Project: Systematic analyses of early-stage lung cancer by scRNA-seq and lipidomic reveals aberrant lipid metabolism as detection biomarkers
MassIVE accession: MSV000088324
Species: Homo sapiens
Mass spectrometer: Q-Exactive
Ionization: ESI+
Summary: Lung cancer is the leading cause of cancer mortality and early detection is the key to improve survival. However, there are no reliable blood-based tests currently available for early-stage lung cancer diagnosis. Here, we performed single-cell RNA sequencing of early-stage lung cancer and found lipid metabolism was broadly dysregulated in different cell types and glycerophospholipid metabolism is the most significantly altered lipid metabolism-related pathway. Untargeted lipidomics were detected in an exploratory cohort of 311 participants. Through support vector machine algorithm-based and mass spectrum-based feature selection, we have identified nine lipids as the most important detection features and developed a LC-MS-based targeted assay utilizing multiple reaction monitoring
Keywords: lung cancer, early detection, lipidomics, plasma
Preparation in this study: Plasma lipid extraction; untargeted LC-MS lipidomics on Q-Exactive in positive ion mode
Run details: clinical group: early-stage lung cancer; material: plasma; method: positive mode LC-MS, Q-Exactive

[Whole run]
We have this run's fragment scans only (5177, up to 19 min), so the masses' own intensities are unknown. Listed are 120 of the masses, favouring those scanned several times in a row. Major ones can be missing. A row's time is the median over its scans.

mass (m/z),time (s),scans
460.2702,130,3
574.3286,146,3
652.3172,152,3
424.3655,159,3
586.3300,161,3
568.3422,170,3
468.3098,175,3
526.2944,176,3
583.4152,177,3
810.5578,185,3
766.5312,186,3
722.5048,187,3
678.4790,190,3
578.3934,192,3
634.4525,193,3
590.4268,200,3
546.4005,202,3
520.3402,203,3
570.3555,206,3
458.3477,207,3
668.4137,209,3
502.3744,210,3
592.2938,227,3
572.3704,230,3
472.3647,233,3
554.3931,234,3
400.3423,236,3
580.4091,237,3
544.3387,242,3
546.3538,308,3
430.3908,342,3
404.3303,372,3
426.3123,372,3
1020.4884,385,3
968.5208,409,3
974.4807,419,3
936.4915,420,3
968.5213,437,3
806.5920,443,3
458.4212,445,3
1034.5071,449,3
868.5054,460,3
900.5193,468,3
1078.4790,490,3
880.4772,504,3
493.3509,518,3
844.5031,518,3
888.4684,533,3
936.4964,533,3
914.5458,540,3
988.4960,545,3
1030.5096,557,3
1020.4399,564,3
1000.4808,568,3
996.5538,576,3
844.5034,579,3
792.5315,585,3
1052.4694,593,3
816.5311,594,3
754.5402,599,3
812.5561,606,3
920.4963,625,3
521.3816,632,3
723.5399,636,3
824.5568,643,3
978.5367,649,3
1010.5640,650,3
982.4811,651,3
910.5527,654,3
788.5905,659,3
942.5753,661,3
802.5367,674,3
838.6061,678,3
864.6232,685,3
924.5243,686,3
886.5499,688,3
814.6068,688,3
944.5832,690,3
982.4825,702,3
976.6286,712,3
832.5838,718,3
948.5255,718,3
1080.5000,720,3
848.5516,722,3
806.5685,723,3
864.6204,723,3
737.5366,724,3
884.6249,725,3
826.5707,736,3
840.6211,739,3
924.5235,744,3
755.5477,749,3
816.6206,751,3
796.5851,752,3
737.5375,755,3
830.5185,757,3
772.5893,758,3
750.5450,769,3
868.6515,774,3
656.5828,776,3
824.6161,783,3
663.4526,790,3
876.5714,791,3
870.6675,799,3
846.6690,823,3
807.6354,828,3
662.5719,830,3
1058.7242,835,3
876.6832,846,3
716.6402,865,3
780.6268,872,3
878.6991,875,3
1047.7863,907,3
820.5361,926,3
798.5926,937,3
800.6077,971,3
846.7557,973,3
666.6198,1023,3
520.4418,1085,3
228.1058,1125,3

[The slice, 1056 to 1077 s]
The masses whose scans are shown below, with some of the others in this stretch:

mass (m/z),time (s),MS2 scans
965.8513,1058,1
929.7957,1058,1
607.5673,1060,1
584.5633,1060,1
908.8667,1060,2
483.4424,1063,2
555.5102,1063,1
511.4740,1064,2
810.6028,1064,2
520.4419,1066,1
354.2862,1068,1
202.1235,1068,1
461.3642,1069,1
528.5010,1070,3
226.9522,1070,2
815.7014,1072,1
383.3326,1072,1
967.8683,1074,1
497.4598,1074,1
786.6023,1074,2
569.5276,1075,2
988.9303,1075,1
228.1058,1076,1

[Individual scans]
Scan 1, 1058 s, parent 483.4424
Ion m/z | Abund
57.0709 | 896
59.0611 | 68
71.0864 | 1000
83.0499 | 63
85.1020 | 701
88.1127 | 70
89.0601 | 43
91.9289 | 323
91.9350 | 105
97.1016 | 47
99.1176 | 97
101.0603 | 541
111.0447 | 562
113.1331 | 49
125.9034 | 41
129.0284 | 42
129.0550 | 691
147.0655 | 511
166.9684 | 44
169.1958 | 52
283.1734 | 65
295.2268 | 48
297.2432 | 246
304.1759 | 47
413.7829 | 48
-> C30H59O4+; most likely C30H58O4 as [M+H]+. No structure assigned.
Annotated peaks:
- 57.0709: C4H9+
- 71.0864: C5H11+
- 83.0499: C5H7O+
- 85.1020: C6H13+
- 97.1016: C7H13+
- 99.1176: C7H15+
- 101.0603: C5H9O2+
- 111.0447: C6H7O2+
- 113.1331: C8H17+
- 129.0550: C6H9O3+
- 147.0655: C6H11O4+
- 169.1958: C12H25+
- 297.2432: C18H33O3+ loss of C12H26O
Possible structures for C30H58O4 [M+H]+ (probability):
- 0.24 bis(10-methylundecyl) hexanedioate, CC(C)CCCCCCCCCOC(=O)CCCCC(=O)OCCCCCCCCCC(C)C
- 0.09 didodecyl hexanedioate, CCCCCCCCCCCCOC(=O)CCCCC(=O)OCCCCCCCCCCCC
- 0.05 bis(2-ethyldecyl) hexanedioate, CCCCCCCCC(CC)COC(=O)CCCCC(=O)OCC(CC)CCCCCCCC
- 0.04 bis(2-butyloctyl) hexanedioate, CCCCCCC(CCCC)COC(=O)CCCCC(=O)OCC(CCCC)CCCCCC
- 0.58 something else

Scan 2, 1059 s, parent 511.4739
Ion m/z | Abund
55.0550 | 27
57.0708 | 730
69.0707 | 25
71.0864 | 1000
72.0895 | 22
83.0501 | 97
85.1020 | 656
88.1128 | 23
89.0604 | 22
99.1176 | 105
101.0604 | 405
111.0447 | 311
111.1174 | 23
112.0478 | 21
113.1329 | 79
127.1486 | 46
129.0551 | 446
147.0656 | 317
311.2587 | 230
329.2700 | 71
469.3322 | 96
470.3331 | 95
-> The ion is C32H63O4+. Class: Fatty Acyls.
Annotated peaks:
- 57.0708: C4H9+
- 71.0864: C5H11+
- 83.0501: C5H7O+
- 85.1020: C6H13+
- 99.1176: C7H15+
- 101.0604: C5H9O2+
- 111.0447: C6H7O2+
- 113.1329: C8H17+
- 127.1486: C9H19+
- 129.0551: C6H9O3+
- 147.0656: C6H11O4+
- 311.2587: C19H35O3+
- 329.2700: C19H37O4+ loss of C13H26

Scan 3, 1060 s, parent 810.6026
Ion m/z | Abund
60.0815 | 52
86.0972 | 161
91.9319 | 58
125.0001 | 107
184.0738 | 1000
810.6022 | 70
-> Level 3: PC 38:4 | C46H84NO8P | [M+H]+.
Annotated peaks:
- 60.0815: C3H10N+
- 86.0972: C5H12N+
- 125.0001: C2H6O4P+
- 184.0738: C5H15NO4P+
- 810.6022: C46H85NO8P+ precursor

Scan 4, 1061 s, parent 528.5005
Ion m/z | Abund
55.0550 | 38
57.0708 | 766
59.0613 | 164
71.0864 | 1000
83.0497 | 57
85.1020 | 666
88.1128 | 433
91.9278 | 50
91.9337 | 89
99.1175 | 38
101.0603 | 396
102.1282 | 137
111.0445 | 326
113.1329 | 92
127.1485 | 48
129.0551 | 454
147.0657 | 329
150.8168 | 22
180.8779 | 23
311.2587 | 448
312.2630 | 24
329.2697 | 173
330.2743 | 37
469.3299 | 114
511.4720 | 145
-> The ion is C32H66NO4+. Class: Fatty Acyls.
Annotated peaks:
- 57.0708: C4H9+
- 71.0864: C5H11+
- 83.0497: C5H7O+
- 85.1020: C6H13+
- 101.0603: C5H9O2+
- 111.0445: C6H7O2+
- 113.1329: C8H17+
- 127.1485: C9H19+
- 129.0551: C6H9O3+
- 147.0657: C6H11O4+
- 329.2697: C19H37O4+ loss of C13H29N
- 511.4720: C32H63O4+ loss of NH3

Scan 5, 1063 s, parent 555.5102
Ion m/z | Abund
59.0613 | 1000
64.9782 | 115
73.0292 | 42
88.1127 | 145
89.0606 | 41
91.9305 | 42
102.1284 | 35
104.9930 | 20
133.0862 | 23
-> Tentative composition C33H67N2O4+. This ion alone may not settle the call.
Annotated peaks:
- 59.0613: C2H7N2+
- 73.0292: C3H5O2+
- 88.1127: C5H14N+

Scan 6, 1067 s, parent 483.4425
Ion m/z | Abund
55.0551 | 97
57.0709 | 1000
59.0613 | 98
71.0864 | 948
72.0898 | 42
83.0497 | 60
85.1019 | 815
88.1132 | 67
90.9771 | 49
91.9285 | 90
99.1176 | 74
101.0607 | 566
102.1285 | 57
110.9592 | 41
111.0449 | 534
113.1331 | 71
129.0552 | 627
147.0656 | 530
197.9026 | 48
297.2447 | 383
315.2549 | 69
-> C30H59O4+; most likely C30H58O4 as [M+H]+. No structure assigned. Class: Fatty Acyls.
Annotated peaks:
- 55.0551: C4H7+
- 57.0709: C4H9+
- 71.0864: C5H11+
- 83.0497: C5H7O+
- 85.1019: C6H13+
- 99.1176: C7H15+
- 101.0607: C5H9O2+
- 111.0449: C6H7O2+
- 113.1331: C8H17+
- 129.0552: C6H9O3+
- 147.0656: C6H11O4+
- 297.2447: C18H33O3+ loss of C12H26O
- 315.2549: C18H35O4+ loss of C12H24
Possible structures for C30H58O4 [M+H]+ (probability):
- 0.24 bis(10-methylundecyl) hexanedioate, CC(C)CCCCCCCCCOC(=O)CCCCC(=O)OCCCCCCCCCC(C)C
- 0.09 didodecyl hexanedioate, CCCCCCCCCCCCOC(=O)CCCCC(=O)OCCCCCCCCCCCC
- 0.05 bis(2-ethyldecyl) hexanedioate, CCCCCCCCC(CC)COC(=O)CCCCC(=O)OCC(CC)CCCCCCCC
- 0.04 bis(2-butyloctyl) hexanedioate, CCCCCCC(CCCC)COC(=O)CCCCC(=O)OCC(CCCC)CCCCCC
- 0.58 something else

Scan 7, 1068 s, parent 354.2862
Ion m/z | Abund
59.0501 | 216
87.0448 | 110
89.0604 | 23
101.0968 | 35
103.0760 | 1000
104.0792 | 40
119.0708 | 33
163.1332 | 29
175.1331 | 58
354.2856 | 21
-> C17H40NO6+; most likely C17H36O6 as [M+NH4]+. No structure assigned. Class: Organooxygen compounds.
Annotated peaks:
- 59.0501: C3H7O+
- 87.0448: C4H7O2+
- 103.0760: C5H11O2+
- 175.1331: C9H19O3+
- 354.2856: C17H40NO6+ precursor
Possible structures for C17H36O6 [M+NH4]+ (probability):
- 0.42 CCCCOCCOCCOCOCCOCCOCCCC
- 0.58 something else

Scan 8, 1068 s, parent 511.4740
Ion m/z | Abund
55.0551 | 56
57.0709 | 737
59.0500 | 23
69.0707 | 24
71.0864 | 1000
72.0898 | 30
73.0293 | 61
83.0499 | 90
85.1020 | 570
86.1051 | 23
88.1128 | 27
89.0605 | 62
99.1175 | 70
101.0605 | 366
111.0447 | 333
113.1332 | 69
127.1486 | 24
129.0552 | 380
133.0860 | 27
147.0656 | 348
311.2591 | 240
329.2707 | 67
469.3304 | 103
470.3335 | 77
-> The ion is C32H63O4+. Class: Fatty Acyls.
Annotated peaks:
- 55.0551: C4H7+
- 57.0709: C4H9+
- 71.0864: C5H11+
- 73.0293: C3H5O2+
- 83.0499: C5H7O+
- 85.1020: C6H13+
- 99.1175: C7H15+
- 101.0605: C5H9O2+
- 111.0447: C6H7O2+
- 113.1332: C8H17+
- 129.0552: C6H9O3+
- 147.0656: C6H11O4+
- 311.2591: C19H35O3+
- 329.2707: C19H37O4+ loss of C13H26

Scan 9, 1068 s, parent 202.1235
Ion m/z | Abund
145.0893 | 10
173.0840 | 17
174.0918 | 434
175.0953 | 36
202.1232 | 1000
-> Tentatively 6-ethoxy-2,4-dimethylquinoline, CCOc1ccc2nc(C)cc(C)c2c1 (C13H15NO, [M+H]+).
Annotated peaks:
- 174.0918: C11H12NO+ loss of C2H4
- 202.1232: C13H16NO+ precursor
Possible structures for C13H15NO [M+H]+ (probability):
- 0.67 6-ethoxy-2,4-dimethylquinoline, CCOc1ccc2nc(C)cc(C)c2c1
- 0.33 something else

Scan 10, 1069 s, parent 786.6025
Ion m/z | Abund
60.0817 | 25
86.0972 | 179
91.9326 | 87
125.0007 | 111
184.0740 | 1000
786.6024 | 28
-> phosphatidylcholine; PC 36:2; C44H84NO8P; [M+H]+.
Annotated peaks:
- 86.0972: C5H12N+
- 125.0007: C2H6O4P+
- 184.0740: C5H15NO4P+
- 786.6024: C44H85NO8P+ precursor

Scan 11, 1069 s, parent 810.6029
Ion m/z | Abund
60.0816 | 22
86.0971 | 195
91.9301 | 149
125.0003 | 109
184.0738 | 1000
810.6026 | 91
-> PC 38:4, C46H84NO8P, [M+H]+; phosphatidylcholine by its class-specific fragments.
Annotated peaks:
- 86.0971: C5H12N+
- 125.0003: C2H6O4P+
- 184.0738: C5H15NO4P+
- 810.6026: C46H85NO8P+ precursor

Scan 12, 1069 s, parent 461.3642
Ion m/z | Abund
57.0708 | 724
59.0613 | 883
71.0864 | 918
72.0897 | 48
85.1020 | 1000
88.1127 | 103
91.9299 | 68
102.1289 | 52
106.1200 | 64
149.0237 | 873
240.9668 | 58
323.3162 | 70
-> [M+H]+ of C29H48O4; a weak lead is CC(C)CCCCCCCCOC(=O)c1ccccc1C(=O)OCCCCCCCC(C)C or something close to it. Class: Benzene and substituted derivatives.
Annotated peaks:
- 57.0708: C4H9+
- 71.0864: C5H11+
- 85.1020: C6H13+
- 149.0237: C8H5O3+
Possible structures for C29H48O4 [M+H]+ (probability):
- 0.08 CC(C)CCCCCCCCOC(=O)c1ccccc1C(=O)OCCCCCCCC(C)C
- 0.08 1-O-decyl 2-O-undecyl benzene-1,2-dicarboxylate, CCCCCCCCCCCOC(=O)c1ccccc1C(=O)OCCCCCCCCCC
- 0.05 CC(C)CCCCCCCCCCOC(=O)c1ccccc1C(=O)OCCCCCC(C)C
- 0.04 1-O-decyl 2-O-(9-methyldecyl) benzene-1,2-dicarboxylate, CCCCCCCCCCOC(=O)c1ccccc1C(=O)OCCCCCCCCC(C)C
- 0.03 2-O-(8-methylnonyl) 1-O-undecyl benzene-1,2-dicarboxylate, CCCCCCCCCCCOC(=O)c1ccccc1C(=O)OCCCCCCCC(C)C
- 0.72 something else

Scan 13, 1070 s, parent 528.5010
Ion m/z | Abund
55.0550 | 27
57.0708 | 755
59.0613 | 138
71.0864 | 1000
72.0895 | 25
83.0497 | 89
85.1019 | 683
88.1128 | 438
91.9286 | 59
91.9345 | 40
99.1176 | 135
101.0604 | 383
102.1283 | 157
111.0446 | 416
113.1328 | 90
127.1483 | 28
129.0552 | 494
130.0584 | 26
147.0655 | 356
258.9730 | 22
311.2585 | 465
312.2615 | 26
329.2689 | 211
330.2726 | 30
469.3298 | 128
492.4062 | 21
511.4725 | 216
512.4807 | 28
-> The ion is C32H66NO4+.
Annotated peaks:
- 57.0708: C4H9+
- 71.0864: C5H11+
- 83.0497: C5H7O+
- 85.1019: C6H13+
- 99.1176: C7H15+
- 101.0604: C5H9O2+
- 111.0446: C6H7O2+
- 113.1328: C8H17+
- 129.0552: C6H9O3+
- 147.0655: C6H11O4+
- 329.2689: C19H37O4+ loss of C13H29N
- 511.4725: C32H63O4+ loss of NH3

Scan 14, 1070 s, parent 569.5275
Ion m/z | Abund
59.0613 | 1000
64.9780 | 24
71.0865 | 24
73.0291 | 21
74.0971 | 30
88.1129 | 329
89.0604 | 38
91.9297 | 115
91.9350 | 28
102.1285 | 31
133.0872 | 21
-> Tentative composition C34H69N2O4+. This ion alone may not settle the call.
Annotated peaks:
- 59.0613: C2H7N2+
- 88.1129: C5H14N+

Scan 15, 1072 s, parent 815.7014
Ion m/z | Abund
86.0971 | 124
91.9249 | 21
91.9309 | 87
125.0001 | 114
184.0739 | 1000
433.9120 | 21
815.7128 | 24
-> SM 42:1;O2, C47H95N2O6P, [M+H]+; sphingomyelin by its class-specific fragments.
Annotated peaks:
- 86.0971: C5H12N+
- 184.0739: C5H15NO4P+
- 815.7128: C47H96N2O6P+ precursor

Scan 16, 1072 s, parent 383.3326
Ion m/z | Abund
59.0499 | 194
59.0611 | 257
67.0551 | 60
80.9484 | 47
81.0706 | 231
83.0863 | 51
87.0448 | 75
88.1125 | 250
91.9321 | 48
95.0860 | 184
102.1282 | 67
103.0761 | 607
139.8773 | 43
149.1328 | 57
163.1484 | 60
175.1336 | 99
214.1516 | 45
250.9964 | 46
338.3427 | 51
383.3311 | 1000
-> By mass alone: 102.1282 C6H16N+, 95.0860 C7H11+, 88.1125 C5H14N+, 87.0448 C4H7O2+, 83.0863 C6H11+, 81.0706 C6H9+, 67.0551 C5H7+, 59.0611 C2H7N2+, 59.0499 C3H7O+. No confident formula. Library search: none.

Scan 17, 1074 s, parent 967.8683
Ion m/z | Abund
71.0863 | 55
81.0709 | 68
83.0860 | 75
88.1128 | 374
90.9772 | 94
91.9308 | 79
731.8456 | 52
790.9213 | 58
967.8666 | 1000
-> Tentatively the lipid HexCer 52:2;O2 (C58H111NO8, [M+NH4]+). This scan alone may not settle the call.
Annotated peaks:
- 71.0863: C5H11+
- 81.0709: C6H9+
- 83.0860: C6H11+
- 88.1128: C5H14N+
- 731.8456: C52H107+
- 967.8666: C58H115N2O8+ precursor

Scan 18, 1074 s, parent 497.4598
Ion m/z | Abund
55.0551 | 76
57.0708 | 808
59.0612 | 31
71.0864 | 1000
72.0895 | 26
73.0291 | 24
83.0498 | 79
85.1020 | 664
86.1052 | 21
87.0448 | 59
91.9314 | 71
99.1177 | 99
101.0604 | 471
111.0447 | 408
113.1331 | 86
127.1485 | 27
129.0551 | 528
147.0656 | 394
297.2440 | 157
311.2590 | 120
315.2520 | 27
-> The ion is C31H61O4+. Class: Fatty Acyls.
Annotated peaks:
- 55.0551: C4H7+
- 57.0708: C4H9+
- 71.0864: C5H11+
- 83.0498: C5H7O+
- 85.1020: C6H13+
- 87.0448: C4H7O2+
- 99.1177: C7H15+
- 101.0604: C5H9O2+
- 111.0447: C6H7O2+
- 113.1331: C8H17+
- 129.0551: C6H9O3+
- 147.0656: C6H11O4+
- 297.2440: C18H33O3+
- 311.2590: C19H35O3+ loss of C12H26O

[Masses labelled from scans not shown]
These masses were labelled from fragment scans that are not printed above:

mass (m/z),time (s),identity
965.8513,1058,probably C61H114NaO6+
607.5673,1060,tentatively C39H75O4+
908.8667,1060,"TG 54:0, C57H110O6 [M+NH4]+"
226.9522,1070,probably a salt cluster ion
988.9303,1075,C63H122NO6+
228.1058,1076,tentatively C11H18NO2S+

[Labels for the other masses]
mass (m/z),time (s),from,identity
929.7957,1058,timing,probably [M+K]+ of the molecule that gives 908.8667 (TG 54:0)
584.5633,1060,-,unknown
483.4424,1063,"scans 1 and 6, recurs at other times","probably C30H58O4 [M+H]+ (perhaps background, or a peak's tail)"
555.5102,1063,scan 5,tentatively C33H67N2O4+
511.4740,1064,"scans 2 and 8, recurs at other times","C32H63O4+ (perhaps background, or a peak's tail)"
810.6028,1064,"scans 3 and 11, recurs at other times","PC 38:4, C46H84NO8P [M+H]+ (perhaps background, or a peak's tail)"
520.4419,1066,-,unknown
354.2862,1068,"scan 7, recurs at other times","probably C17H36O6 [M+NH4]+ (perhaps background, or a peak's tail)"
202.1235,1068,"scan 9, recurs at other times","tentatively 6-ethoxy-2,4-dimethylquinoline, C13H15NO [M+H]+ (perhaps background, or a peak's tail)"
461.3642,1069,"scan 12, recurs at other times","tentatively CC(C)CCCCCCCCOC(=O)c1ccccc1C(=O)OCCCCCCCC(C)C or an isomer, C29H48O4 [M+H]+, usually a lab contaminant (perhaps background, or a peak's tail)"
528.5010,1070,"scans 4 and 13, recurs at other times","C32H66NO4+ (perhaps background, or a peak's tail)"
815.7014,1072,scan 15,"SM 42:1;O2, C47H95N2O6P [M+H]+"
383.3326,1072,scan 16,unknown
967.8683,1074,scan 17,"tentatively HexCer 52:2;O2, C58H111NO8 [M+NH4]+"
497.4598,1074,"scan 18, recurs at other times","C31H61O4+ (perhaps background, or a peak's tail)"
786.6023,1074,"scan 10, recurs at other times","PC 36:2, C44H84NO8P [M+H]+ (perhaps background, or a peak's tail)"
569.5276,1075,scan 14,tentatively C34H69N2O4+

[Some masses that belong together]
- At 1060 s, 2 masses probably come from one molecule, TG 54:0 (C57H110O6): 908.8667 [M+NH4]+ and 929.7957 [M+K]+.